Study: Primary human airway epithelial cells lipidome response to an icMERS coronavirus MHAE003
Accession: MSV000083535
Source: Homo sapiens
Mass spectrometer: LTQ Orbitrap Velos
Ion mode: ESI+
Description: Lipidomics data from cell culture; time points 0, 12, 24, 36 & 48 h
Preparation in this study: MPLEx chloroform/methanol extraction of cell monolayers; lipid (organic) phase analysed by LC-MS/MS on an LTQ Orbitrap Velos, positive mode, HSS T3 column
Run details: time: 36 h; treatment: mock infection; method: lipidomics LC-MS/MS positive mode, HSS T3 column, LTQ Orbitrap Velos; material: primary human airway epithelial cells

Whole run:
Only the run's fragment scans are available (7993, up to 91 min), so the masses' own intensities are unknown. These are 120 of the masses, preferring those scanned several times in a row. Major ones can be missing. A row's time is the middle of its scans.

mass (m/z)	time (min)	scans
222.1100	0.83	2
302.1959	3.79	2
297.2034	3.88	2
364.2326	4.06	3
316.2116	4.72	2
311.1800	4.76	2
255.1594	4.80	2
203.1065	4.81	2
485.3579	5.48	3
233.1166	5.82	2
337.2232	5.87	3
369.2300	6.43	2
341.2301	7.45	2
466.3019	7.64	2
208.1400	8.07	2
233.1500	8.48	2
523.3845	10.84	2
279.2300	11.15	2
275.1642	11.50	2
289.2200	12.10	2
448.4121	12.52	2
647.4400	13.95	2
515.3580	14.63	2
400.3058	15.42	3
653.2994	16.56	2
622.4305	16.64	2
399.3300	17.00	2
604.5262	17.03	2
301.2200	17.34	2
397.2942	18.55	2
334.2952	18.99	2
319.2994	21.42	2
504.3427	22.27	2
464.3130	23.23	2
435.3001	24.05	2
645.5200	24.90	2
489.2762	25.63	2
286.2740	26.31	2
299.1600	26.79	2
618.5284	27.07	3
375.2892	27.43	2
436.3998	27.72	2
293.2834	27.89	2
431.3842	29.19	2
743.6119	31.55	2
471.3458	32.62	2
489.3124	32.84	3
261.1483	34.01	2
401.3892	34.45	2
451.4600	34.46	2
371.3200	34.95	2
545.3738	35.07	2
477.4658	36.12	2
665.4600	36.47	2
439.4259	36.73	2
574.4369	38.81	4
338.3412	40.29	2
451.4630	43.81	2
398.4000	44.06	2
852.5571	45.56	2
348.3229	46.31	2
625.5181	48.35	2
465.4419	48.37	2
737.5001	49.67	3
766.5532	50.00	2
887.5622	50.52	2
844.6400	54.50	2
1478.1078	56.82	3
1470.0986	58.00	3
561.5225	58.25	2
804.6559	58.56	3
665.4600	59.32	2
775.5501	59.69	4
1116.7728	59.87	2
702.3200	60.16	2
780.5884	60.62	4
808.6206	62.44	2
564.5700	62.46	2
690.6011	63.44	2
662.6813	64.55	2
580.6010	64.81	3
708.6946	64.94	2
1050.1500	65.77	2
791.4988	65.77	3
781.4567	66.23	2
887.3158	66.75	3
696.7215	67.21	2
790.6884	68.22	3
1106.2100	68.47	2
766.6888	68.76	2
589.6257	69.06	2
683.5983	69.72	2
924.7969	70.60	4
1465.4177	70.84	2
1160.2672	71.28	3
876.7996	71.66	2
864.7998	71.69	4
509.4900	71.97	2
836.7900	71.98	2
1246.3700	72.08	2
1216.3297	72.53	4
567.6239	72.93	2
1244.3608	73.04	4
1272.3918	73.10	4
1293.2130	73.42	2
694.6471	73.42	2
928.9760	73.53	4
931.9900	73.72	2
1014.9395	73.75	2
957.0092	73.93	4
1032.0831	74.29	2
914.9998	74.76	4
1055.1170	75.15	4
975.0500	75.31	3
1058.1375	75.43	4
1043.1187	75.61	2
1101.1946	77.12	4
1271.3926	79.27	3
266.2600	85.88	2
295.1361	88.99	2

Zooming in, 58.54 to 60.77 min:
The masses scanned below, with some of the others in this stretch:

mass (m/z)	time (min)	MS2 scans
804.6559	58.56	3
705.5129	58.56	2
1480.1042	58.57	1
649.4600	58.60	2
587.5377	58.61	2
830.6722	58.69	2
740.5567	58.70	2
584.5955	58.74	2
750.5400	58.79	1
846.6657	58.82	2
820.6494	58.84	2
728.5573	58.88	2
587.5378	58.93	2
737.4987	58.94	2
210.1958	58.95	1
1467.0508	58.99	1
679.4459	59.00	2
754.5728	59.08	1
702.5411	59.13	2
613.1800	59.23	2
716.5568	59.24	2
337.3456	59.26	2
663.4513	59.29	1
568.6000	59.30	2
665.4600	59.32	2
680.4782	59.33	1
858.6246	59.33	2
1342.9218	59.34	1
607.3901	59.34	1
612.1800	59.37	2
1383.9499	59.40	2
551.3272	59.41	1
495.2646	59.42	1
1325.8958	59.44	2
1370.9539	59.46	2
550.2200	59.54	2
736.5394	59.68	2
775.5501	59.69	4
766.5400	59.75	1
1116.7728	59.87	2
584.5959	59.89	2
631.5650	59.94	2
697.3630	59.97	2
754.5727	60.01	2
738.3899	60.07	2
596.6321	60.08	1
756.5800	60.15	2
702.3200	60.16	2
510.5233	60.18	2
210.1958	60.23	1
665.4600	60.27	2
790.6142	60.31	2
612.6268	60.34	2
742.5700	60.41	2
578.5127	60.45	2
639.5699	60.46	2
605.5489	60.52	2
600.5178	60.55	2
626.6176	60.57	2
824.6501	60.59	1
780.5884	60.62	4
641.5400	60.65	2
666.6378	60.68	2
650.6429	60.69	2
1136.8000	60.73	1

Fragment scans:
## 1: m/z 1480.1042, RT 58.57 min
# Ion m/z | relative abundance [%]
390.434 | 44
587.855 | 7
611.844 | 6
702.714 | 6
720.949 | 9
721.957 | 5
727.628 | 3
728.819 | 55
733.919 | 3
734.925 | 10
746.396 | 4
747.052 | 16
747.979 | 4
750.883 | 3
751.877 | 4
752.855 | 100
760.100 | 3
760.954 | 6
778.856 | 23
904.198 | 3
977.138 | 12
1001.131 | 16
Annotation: Best ion formula, uncertain: C84H157N2O14P2+. This ion alone may not settle the call. Much of the strong signal is not assigned to this ion.

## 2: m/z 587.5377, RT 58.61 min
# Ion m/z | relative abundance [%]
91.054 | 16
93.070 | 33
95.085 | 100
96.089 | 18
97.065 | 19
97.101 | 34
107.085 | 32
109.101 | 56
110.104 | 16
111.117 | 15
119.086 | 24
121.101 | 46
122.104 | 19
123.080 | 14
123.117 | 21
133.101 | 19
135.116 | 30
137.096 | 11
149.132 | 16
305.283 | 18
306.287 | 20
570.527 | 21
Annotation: Best ion formula, uncertain: C39H71O3+.
Fragment ions: 305.283 C21H37O+; 149.132 C11H17+; 137.096 C9H13O+; 135.116 C10H15+; 133.101 C10H13+; 123.117 C9H15+; 123.080 C8H11O+; 121.101 C9H13+; 119.086 C9H11+; 111.117 C8H15+; 109.101 C8H13+; 107.085 C8H11+; 97.101 C7H13+; 97.065 C6H9O+; 95.085 C7H11+; 93.070 C7H9+; 91.054 C7H7+

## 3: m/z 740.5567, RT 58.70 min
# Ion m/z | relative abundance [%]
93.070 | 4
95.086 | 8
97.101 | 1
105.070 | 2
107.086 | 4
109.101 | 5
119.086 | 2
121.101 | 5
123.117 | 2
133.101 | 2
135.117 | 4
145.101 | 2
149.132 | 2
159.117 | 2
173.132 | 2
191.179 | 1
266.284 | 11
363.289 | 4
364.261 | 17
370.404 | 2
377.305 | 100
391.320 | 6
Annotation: The ion is C42H79NO7P+. Likely class: Glycerophospholipids.
Fragment ions: 391.320 C25H43O3+; 377.305 C24H41O3+; 363.289 C23H39O3+; 266.284 C18H36N+; 121.101 C9H13+; 109.101 C8H13+; 95.086 C7H11+; 93.070 C7H9+

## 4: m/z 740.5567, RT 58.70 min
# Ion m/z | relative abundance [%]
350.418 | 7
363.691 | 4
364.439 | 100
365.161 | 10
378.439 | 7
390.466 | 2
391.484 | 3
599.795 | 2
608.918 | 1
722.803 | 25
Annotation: The ion is C42H79NO7P+. A better scan would help confirm this. Much of the strong signal is not assigned to this ion.

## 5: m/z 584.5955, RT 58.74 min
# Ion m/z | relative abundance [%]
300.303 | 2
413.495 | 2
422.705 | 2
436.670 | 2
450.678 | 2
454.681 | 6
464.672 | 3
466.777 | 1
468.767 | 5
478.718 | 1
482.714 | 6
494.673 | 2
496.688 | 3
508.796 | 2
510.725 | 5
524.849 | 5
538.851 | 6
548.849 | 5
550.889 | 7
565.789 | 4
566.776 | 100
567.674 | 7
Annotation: Best ion formula, uncertain: C37H78NO3+. A better scan would help confirm this. Much of the strong signal is not assigned to this ion.

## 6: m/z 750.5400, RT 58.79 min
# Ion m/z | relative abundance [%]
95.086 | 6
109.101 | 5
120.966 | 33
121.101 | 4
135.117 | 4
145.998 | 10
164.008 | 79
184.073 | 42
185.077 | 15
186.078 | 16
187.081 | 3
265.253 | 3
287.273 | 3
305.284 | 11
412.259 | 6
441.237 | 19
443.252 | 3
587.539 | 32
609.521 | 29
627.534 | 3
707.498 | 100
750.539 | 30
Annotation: Best ion formula, uncertain: C41H78NNaO7P+. A better scan would help confirm this.
Fragment ions: 750.539 C41H78NNaO7P+ precursor; 707.498 C39H73NaO7P+ (loss of C2H5N); 609.521 C39H70NaO3+; 164.008 C2H8NNaO4P+; 145.998 C2H6NNaO3P+; 135.117 C10H15+; 121.101 C9H13+; 109.101 C8H13+; 95.086 C7H11+

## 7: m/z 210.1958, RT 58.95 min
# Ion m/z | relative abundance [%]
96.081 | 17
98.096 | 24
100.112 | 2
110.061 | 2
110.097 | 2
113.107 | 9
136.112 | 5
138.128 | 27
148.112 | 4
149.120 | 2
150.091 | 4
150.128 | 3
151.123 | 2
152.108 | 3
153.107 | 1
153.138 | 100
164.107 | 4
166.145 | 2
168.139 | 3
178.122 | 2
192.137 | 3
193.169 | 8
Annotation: C12H24N3+; most likely C12H23N3 as [M+H]+. No structure assigned.
Fragment ions: 193.169 C12H21N2+ (loss of NH3); 153.138 C9H17N2+ (loss of C3H7N); 138.128 C9H16N+ (loss of C3H8N2); 136.112 C9H14N+ (loss of C3H10N2); 113.107 C6H13N2+ (loss of C6H11N); 98.096 C6H12N+; 96.081 C6H10N+

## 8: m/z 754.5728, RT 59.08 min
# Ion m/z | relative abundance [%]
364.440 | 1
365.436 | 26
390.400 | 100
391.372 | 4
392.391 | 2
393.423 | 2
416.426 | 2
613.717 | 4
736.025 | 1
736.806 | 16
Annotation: The ion is C43H81NO7P+. A better scan would help confirm this. Much of the strong signal is not assigned to this ion.

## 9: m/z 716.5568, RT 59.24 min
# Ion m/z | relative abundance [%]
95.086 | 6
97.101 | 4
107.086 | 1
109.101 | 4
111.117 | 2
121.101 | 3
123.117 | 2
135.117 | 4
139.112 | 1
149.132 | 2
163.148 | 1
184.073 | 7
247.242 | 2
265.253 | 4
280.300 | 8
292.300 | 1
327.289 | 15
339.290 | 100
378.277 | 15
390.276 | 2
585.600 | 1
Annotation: The ion is C40H79NO7P+. Likely class: Glycerophospholipids.
Fragment ions: 339.290 C21H39O3+; 327.289 C20H39O3+; 280.300 C19H38N+; 184.073 C5H15NO4P+; 109.101 C8H13+; 95.086 C7H11+

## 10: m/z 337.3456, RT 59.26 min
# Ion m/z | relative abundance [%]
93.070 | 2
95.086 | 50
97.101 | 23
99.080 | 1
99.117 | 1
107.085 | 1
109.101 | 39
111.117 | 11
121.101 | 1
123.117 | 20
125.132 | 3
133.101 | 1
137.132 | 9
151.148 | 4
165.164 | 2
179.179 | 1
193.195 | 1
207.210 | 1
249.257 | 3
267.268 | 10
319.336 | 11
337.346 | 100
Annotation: The ion is C23H45O+.
Fragment ions: 337.346 C23H45O+ precursor; 319.336 C23H43+ (loss of H2O); 267.268 C18H35O+ (loss of C5H10); 249.257 C18H33+ (loss of C5H12O); 151.148 C11H19+; 137.132 C10H17+; 125.132 C9H17+; 123.117 C9H15+; 111.117 C8H15+; 109.101 C8H13+; 97.101 C7H13+; 95.086 C7H11+

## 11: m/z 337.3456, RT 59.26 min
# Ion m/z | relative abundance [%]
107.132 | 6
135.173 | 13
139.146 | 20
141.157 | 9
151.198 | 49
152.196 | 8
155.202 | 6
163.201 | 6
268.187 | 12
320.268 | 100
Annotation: The ion is C23H45O+. A better scan would help confirm this. Much of the strong signal is not assigned to this ion.

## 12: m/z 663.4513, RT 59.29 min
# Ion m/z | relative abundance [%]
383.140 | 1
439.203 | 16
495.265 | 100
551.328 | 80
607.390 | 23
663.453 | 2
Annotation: C42H63O4P, seen as [M+H]+. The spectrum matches Tris(2,4-di-tert-butylphenyl)phosphate, CC(C)(C)c1ccc(OP(=O)(Oc2ccc(C(C)(C)C)cc2C(C)(C)C)Oc2ccc(C(C)(C)C)cc2C(C)(C)C)c(C(C)(C)C)c1 (MSI level 2). Belongs to Organic phosphoric acids and derivatives.
Fragment ions: 663.453 C42H64O4P+ precursor; 607.390 C38H56O4P+ (loss of C4H8); 551.328 C34H48O4P+; 495.265 C30H40O4P+; 439.203 C26H32O4P+; 383.140 C22H24O4P+

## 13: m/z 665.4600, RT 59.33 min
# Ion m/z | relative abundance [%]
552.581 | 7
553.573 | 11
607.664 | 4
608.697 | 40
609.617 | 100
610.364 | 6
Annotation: Best ion formula, uncertain: C42H64O4P+. What was isolated is the M+2 isotope of that ion.

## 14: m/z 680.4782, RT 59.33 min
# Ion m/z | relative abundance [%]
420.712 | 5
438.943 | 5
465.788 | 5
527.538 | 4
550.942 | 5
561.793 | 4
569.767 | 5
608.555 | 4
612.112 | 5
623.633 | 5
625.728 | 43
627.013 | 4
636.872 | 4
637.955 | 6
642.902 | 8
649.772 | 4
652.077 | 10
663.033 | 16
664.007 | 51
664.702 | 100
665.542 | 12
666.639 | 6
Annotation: The ion is C42H67NO4P+. This ion alone may not settle the call. Much of the strong signal is not assigned to this ion.

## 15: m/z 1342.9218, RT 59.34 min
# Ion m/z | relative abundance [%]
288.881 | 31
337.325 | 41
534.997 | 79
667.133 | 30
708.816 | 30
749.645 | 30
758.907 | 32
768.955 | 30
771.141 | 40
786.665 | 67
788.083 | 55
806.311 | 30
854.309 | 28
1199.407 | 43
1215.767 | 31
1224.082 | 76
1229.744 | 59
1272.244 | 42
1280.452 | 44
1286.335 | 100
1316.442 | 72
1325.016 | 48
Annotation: The ion is C84H130NO8P2+. This ion alone may not settle the call. Much of the strong signal is not assigned to this ion.

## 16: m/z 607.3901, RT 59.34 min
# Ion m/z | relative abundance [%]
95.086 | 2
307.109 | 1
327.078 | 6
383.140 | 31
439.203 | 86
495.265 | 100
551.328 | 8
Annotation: C38H56O4P+; most likely C38H55O4P as [M+H]+. No structure assigned. Likely class: Organic phosphoric acids and derivatives.
Chance of each structure for C38H55O4P [M+H]+: 16% CC(C)(C)c1ccc(OP(=O)(Oc2ccc(C(C)(C)C)cc2C(C)(C)C)Oc2ccc(C(C)(C)C)cc2C(C)(C)C)cc1 (in silico); 4% (2-tert-butylphenyl) bis(2,4-ditert-butylphenyl) phosphate, CC(C)(C)c1ccc(OP(=O)(Oc2ccccc2C(C)(C)C)Oc2ccc(C(C)(C)C)cc2C(C)(C)C)c(C(C)(C)C)c1; 80% none of these
Fragment ions: 551.328 C34H48O4P+ (loss of C4H8); 495.265 C30H40O4P+; 439.203 C26H32O4P+; 383.140 C22H24O4P+

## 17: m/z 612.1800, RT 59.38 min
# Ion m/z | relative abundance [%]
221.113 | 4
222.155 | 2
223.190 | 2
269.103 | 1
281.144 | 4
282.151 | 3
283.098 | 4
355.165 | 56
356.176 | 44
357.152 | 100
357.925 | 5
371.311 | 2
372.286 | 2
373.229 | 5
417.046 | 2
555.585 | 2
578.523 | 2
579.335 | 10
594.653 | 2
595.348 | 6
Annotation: Reads as siloxane background ion. A better scan would help confirm this.

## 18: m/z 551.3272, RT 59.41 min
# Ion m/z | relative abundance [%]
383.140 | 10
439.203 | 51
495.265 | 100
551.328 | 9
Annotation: C34H48O4P+; most likely C34H47O4P as [M+H]+. No structure assigned.
Chance of each structure for C34H47O4P [M+H]+: 28% bis(2,4-ditert-butylphenyl) phenyl phosphate, CC(C)(C)c1ccc(OP(=O)(Oc2ccccc2)Oc2ccc(C(C)(C)C)cc2C(C)(C)C)c(C(C)(C)C)c1; 3% CC(C)(C)c1ccc(OP(=O)(Oc2ccc(C(C)(C)C)cc2)Oc2ccc(C(C)(C)C)cc2C(C)(C)C)cc1 (in silico); 69% none of these
Fragment ions: 551.328 C34H48O4P+ precursor; 495.265 C30H40O4P+ (loss of C4H8); 439.203 C26H32O4P+; 383.140 C22H24O4P+

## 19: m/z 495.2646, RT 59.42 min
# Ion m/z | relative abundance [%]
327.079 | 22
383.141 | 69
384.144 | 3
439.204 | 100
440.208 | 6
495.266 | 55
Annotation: Tentatively tris(4-tert-butylphenyl) phosphate, CC(C)(C)c1ccc(OP(=O)(Oc2ccc(C(C)(C)C)cc2)Oc2ccc(C(C)(C)C)cc2)cc1 (C30H39O4P, [M+H]+). Likely class: Organic phosphoric acids and derivatives.
Chance of each structure for C30H39O4P [M+H]+: 54% tris(4-tert-butylphenyl) phosphate, CC(C)(C)c1ccc(OP(=O)(Oc2ccc(C(C)(C)C)cc2)Oc2ccc(C(C)(C)C)cc2)cc1; 9% Tris(tert-butylphenyl) phosphate, CC(C)(C)c1ccccc1OP(=O)(Oc1ccccc1C(C)(C)C)Oc1ccccc1C(C)(C)C; 6% tris[4-(2-methylpropyl)phenyl] phosphate, CC(C)Cc1ccc(OP(=O)(Oc2ccc(CC(C)C)cc2)Oc2ccc(CC(C)C)cc2)cc1; 31% none of these
Fragment ions: 495.266 C30H40O4P+ precursor; 439.204 C26H32O4P+ (loss of C4H8); 383.141 C22H24O4P+; 327.079 C18H16O4P+

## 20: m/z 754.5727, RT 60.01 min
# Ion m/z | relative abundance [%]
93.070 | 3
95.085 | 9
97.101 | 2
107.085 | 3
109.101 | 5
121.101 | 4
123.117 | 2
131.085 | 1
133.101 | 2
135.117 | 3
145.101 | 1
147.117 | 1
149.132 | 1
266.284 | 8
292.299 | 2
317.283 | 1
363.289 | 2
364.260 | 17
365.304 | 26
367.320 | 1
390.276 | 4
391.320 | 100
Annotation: The ion is C43H81NO7P+. Likely class: Glycerophospholipids.
Fragment ions: 391.320 C25H43O3+; 390.276 C20H41NO4P+; 365.304 C23H41O3+; 266.284 C18H36N+; 109.101 C8H13+; 95.085 C7H11+

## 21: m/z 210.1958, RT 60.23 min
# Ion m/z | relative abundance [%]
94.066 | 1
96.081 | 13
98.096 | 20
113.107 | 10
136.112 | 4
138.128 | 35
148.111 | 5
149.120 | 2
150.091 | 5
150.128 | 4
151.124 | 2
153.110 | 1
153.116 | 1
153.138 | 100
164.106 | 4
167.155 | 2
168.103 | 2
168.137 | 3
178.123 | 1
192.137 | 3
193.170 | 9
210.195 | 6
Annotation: C12H24N3+; most likely C12H23N3 as [M+H]+. No structure assigned.
Fragment ions: 210.195 C12H24N3+ precursor; 193.170 C12H21N2+ (loss of NH3); 153.138 C9H17N2+ (loss of C3H7N); 150.128 C10H16N+ (loss of C2H8N2); 138.128 C9H16N+ (loss of C3H8N2); 113.107 C6H13N2+ (loss of C6H11N); 98.096 C6H12N+; 96.081 C6H10N+

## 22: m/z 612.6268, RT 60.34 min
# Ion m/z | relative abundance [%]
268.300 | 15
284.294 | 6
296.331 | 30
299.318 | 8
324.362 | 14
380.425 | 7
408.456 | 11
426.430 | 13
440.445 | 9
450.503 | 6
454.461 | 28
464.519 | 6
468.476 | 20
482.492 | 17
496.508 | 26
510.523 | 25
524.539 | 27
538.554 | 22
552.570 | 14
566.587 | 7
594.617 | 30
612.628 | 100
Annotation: Formula C39H81NO3 ([M+H]+), rings plus double bonds: 0. No structure assigned.
Fragment ions: 612.628 C39H82NO3+ precursor; 594.617 C39H80NO2+ (loss of H2O); 566.587 C37H76NO2+ (loss of C2H6O); 552.570 C36H74NO2+ (loss of C3H8O); 538.554 C35H72NO2+ (loss of C4H10O); 524.539 C34H70NO2+ (loss of C5H12O); 510.523 C33H68NO2+; 496.508 C32H66NO2+; 482.492 C31H64NO2+; 468.476 C30H62NO2+; 464.519 C32H66N+; 454.461 C29H60NO2+; 450.503 C31H64N+; 440.445 C28H58NO2+; 426.430 C27H56NO2+; 408.456 C28H58N+; 380.425 C26H54N+; 324.362 C22H46N+; 296.331 C20H42N+; 284.294 C18H38NO+; 268.300 C18H38N+

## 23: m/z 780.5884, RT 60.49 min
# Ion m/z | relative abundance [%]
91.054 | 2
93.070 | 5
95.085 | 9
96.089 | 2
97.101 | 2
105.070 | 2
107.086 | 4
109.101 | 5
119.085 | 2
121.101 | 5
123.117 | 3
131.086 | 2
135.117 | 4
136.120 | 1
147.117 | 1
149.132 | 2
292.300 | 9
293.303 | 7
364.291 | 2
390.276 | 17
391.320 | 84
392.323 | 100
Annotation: The ion is C45H83NO7P+. Likely class: Glycerophospholipids.
Fragment ions: 391.320 C25H43O3+; 292.300 C20H38N+; 135.117 C10H15+; 121.101 C9H13+; 109.101 C8H13+; 95.085 C7H11+; 93.070 C7H9+

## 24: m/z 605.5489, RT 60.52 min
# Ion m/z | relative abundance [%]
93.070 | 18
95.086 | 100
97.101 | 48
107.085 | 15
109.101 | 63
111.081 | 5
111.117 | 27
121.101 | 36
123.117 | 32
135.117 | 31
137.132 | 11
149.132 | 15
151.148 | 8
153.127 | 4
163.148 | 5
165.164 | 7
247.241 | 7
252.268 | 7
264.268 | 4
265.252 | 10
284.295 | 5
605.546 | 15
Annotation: C39H73O4+; most likely C39H74O5 as [M+H-H2O]+. No structure assigned. Likely class: Glycerolipids.
Fragment ions: 605.546 C39H73O4+ precursor; 265.252 C18H33O+; 247.241 C18H31+; 165.164 C12H21+; 163.148 C12H19+; 153.127 C10H17O+; 151.148 C11H19+; 149.132 C11H17+; 137.132 C10H17+; 135.117 C10H15+; 123.117 C9H15+; 121.101 C9H13+; 111.117 C8H15+; 111.081 C7H11O+; 109.101 C8H13+; 107.085 C8H11+; 97.101 C7H13+; 95.086 C7H11+; 93.070 C7H9+

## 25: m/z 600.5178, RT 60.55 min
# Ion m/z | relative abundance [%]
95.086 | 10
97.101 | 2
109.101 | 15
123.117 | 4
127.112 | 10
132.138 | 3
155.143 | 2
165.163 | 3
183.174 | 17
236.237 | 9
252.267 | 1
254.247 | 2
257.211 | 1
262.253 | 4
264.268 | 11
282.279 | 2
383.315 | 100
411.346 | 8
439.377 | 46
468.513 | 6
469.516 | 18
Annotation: Level 3: TG 32:0 | C35H66O6 | [M+NH4]+.
Fragment ions: 468.513 C31H66NO+; 439.377 C27H51O4+; 411.346 C25H47O4+; 383.315 C23H43O4+; 264.268 C18H34N+; 262.253 C18H32N+; 236.237 C16H30N+; 183.174 C12H23O+; 127.112 C8H15O+; 109.101 C8H13+; 95.086 C7H11+

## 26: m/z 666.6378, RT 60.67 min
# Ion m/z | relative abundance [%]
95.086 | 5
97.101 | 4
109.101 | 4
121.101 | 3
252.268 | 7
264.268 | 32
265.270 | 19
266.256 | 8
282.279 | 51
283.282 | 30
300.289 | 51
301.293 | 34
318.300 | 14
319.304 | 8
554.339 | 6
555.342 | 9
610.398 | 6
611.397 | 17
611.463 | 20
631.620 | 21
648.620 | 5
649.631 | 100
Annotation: Lipid Cer 42:1;O3 (C42H83NO4, [M+H]+); chains and positions are not fixed.
Fragment ions: 318.300 C18H40NO3+; 300.289 C18H38NO2+; 282.279 C18H36NO+; 264.268 C18H34N+; 252.268 C17H34N+; 109.101 C8H13+; 97.101 C7H13+; 95.086 C7H11+

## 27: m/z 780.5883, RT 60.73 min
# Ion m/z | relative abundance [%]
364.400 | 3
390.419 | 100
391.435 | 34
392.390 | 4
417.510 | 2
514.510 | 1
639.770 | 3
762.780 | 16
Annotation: A weak lead: PE 40:3, C45H84NO8P, [M+H-H2O]+.
Fragment ions: 392.390 C26H50NO+

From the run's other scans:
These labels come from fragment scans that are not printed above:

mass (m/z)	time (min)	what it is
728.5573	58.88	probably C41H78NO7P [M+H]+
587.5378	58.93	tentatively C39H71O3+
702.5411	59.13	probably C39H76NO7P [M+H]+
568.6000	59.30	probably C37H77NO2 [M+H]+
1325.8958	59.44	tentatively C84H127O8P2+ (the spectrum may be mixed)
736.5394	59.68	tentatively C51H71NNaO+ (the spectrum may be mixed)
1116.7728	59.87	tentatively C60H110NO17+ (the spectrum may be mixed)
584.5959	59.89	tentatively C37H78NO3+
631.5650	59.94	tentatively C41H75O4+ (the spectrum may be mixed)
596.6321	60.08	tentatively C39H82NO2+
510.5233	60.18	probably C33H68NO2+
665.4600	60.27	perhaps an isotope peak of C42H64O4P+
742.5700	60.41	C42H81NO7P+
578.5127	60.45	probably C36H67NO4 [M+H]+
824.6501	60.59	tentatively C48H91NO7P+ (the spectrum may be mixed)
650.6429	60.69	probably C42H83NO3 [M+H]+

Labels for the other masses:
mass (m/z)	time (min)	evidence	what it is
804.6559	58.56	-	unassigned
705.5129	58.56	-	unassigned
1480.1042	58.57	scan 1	tentatively C84H157N2O14P2+ (the spectrum may be mixed)
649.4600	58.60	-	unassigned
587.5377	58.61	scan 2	tentatively C39H71O3+
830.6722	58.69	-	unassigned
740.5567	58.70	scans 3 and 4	C42H79NO7P+
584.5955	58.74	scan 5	tentatively C37H78NO3+ (the spectrum may be mixed)
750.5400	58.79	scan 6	tentatively C41H78NNaO7P+
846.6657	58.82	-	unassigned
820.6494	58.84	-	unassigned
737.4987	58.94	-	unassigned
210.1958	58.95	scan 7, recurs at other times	probably C12H23N3 [M+H]+ (perhaps background, or a peak's tail)
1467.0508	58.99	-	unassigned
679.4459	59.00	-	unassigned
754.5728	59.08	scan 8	probably C43H81NO7P+ (the spectrum may be mixed)
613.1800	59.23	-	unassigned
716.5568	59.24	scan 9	C40H79NO7P+
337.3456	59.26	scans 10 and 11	C23H45O+
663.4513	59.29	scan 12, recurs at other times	putatively Tris(2,4-di-tert-butylphenyl)phosphate, C42H63O4P [M+H]+, usually a lab contaminant (perhaps background, or a peak's tail)
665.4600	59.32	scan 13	perhaps an isotope peak of C42H64O4P+
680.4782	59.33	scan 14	probably C42H67NO4P+ (the spectrum may be mixed)
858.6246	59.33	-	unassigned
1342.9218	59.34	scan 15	probably C84H130NO8P2+ (the spectrum may be mixed)
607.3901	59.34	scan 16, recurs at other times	probably C38H55O4P [M+H]+ (perhaps background, or a peak's tail)
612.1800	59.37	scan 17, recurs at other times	probably a siloxane background ion (perhaps background, or a peak's tail)
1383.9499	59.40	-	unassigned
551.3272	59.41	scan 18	probably C34H47O4P [M+H]+
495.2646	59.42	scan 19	tentatively tris(4-tert-butylphenyl) phosphate, C30H39O4P [M+H]+, usually a lab contaminant
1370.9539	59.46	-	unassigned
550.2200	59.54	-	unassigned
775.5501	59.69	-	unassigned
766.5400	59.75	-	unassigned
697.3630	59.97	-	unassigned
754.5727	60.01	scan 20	C43H81NO7P+
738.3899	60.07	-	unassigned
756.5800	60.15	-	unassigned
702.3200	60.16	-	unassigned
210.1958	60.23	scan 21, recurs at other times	probably C12H23N3 [M+H]+ (perhaps background, or a peak's tail)
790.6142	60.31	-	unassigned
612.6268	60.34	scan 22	probably C39H81NO3 [M+H]+
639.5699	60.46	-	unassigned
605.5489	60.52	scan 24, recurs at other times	probably C39H74O5 [M+H-H2O]+ (perhaps background, or a peak's tail)
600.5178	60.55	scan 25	TG 32:0, C35H66O6 [M+NH4]+
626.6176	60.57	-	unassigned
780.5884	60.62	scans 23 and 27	tentatively PE 40:3, C45H84NO8P [M+H-H2O]+
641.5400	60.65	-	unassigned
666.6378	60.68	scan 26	Cer 42:1;O3, C42H83NO4 [M+H]+
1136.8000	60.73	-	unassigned